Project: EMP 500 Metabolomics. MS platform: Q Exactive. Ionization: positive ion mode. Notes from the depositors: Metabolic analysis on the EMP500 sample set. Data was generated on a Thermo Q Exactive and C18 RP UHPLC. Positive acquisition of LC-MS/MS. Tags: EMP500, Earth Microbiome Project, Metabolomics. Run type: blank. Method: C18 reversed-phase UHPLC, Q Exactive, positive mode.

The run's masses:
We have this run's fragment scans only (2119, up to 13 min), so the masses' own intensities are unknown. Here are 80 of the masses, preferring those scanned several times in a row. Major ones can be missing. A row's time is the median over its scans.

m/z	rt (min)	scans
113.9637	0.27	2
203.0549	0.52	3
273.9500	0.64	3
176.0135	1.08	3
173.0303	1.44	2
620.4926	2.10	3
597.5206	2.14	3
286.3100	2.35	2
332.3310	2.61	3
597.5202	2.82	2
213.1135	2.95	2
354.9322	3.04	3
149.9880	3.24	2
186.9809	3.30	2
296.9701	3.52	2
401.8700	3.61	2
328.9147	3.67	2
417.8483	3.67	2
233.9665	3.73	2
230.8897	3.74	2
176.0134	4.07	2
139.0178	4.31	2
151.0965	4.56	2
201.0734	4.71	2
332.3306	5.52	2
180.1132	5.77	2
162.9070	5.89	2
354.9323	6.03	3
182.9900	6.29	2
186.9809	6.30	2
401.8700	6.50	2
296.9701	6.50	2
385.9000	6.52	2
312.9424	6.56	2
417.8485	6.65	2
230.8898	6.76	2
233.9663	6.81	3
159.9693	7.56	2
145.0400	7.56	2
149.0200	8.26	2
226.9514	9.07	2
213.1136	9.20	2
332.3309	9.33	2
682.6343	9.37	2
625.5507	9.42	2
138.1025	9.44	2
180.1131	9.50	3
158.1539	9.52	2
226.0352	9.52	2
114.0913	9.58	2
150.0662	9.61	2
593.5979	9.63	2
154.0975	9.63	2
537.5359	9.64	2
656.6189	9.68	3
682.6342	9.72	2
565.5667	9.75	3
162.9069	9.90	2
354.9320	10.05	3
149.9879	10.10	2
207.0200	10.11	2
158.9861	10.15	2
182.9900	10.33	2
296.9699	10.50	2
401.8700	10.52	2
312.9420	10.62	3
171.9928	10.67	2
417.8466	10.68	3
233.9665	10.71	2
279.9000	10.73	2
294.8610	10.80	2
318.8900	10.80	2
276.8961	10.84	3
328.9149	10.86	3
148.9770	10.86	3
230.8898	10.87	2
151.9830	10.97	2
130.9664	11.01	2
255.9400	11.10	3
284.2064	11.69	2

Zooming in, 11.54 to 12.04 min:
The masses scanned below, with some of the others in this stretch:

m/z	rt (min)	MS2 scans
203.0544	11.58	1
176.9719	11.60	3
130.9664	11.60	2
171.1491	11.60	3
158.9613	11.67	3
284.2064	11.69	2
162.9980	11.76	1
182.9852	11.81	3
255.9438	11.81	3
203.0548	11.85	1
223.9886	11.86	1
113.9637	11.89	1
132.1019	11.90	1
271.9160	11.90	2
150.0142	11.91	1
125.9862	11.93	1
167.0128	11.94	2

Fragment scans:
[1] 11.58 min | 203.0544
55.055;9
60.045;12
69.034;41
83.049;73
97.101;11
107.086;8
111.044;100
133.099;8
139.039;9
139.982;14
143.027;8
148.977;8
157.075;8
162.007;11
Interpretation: Likely formula C8H10O6 ([M+H]+, ion C8H11O6+).
Peak assignments: 139.039 C7H7O3+ loss of CH2O2 + H2O; 111.044 C6H7O2+ loss of C2H4O4; 83.049 C5H7O+; 69.034 C4H5O+; 55.055 C4H7+

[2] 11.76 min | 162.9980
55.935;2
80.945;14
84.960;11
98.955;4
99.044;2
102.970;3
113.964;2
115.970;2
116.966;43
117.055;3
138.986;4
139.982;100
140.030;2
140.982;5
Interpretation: Reads as inorganic or metal-containing ion.

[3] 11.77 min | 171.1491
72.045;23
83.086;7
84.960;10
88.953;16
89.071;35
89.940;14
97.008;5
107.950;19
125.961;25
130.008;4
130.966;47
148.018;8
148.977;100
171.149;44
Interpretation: Ion formula probably C9H19N2O+. Much of the strong signal is not assigned to this ion.

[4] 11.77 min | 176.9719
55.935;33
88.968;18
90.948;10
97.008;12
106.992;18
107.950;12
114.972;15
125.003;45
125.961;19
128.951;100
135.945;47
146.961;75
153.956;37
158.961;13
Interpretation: Reads as inorganic or metal-containing ion.

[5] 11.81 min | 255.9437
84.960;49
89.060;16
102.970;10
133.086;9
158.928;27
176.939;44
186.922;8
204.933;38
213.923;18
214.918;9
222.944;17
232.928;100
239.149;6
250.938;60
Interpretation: Reads as inorganic or metal-containing ion.

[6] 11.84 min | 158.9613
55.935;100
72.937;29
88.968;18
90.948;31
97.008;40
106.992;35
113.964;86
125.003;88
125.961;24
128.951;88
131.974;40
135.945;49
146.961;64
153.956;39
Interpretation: Reads as salt cluster ion.

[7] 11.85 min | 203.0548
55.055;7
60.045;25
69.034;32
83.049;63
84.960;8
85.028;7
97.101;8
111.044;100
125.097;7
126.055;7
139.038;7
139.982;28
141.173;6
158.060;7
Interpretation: Ion formula probably C8H11O6+. The call may need more than this one scan.
Peak assignments: 111.044 C6H7O2+ loss of C2H4O4; 85.028 C4H5O2+; 83.049 C5H7O+; 69.034 C4H5O+; 55.055 C4H7+

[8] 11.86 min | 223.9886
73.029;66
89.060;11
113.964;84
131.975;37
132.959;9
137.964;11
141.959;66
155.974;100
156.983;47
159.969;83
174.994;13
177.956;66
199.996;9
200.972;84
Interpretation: Reads as inorganic or metal-containing ion.

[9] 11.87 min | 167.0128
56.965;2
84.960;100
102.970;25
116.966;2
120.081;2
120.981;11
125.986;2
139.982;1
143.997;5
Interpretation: Reads as inorganic or metal-containing ion.

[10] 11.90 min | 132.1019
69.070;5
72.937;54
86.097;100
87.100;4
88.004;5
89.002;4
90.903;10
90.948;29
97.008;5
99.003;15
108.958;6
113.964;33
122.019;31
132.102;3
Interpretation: Tentatively Leucine, CC(C)CC(N)C(=O)O or a related isomer (C6H13NO2, [M+H]+). Much of the strong signal is not assigned to this ion.

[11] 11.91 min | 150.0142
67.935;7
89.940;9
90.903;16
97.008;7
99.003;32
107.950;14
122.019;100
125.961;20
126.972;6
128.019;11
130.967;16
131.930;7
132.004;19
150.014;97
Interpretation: Losses from the precursor: H2O to 132.004, CO to 122.019.

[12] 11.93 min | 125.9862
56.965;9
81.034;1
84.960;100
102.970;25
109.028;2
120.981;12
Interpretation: Reads as calcium adduct ion (CaC3H4NO2+).

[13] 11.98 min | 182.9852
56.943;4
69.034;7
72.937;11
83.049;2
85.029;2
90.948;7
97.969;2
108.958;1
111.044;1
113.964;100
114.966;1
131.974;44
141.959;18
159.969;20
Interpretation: Reads as inorganic or metal-containing ion.

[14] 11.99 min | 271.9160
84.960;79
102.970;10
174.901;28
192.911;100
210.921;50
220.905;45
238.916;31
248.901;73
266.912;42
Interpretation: Reads as inorganic or metal-containing ion.

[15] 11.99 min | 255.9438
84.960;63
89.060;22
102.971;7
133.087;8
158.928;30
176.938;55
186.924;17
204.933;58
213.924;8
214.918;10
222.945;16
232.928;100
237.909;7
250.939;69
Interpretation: Reads as inorganic or metal-containing ion.

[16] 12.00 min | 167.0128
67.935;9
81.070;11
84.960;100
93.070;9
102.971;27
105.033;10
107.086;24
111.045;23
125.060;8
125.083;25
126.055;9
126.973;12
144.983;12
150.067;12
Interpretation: Reads as inorganic or metal-containing ion. This scan alone may not settle the call.

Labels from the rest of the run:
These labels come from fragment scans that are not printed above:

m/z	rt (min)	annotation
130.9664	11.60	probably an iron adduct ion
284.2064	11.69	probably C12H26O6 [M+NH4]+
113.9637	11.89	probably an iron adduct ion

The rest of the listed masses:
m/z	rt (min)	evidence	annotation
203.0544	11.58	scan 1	probably C8H10O6 [M+H]+
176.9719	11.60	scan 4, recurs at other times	probably an inorganic or metal-containing ion (perhaps background, or a peak's tail)
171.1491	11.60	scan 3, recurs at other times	tentatively C9H19N2O+ (the spectrum may be mixed) (perhaps background, or a peak's tail)
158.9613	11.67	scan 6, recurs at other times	probably a salt cluster ion (perhaps background, or a peak's tail)
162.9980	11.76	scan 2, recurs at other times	probably an inorganic or metal-containing ion (perhaps background, or a peak's tail)
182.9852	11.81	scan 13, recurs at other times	probably an inorganic or metal-containing ion (perhaps background, or a peak's tail)
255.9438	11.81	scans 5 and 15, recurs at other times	probably an inorganic or metal-containing ion (perhaps background, or a peak's tail)
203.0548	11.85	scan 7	tentatively C8H11O6+
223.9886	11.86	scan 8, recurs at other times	probably an inorganic or metal-containing ion (perhaps background, or a peak's tail)
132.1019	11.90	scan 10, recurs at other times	tentatively Leucine or an isomer, C6H13NO2 [M+H]+ (the spectrum may be mixed) (perhaps background, or a peak's tail)
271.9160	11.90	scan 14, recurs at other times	probably an inorganic or metal-containing ion (perhaps background, or a peak's tail)
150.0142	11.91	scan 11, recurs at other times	unknown (perhaps background, or a peak's tail)
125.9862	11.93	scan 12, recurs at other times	probably a calcium adduct ion (perhaps background, or a peak's tail)
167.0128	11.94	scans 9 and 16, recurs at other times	probably an inorganic or metal-containing ion (perhaps background, or a peak's tail)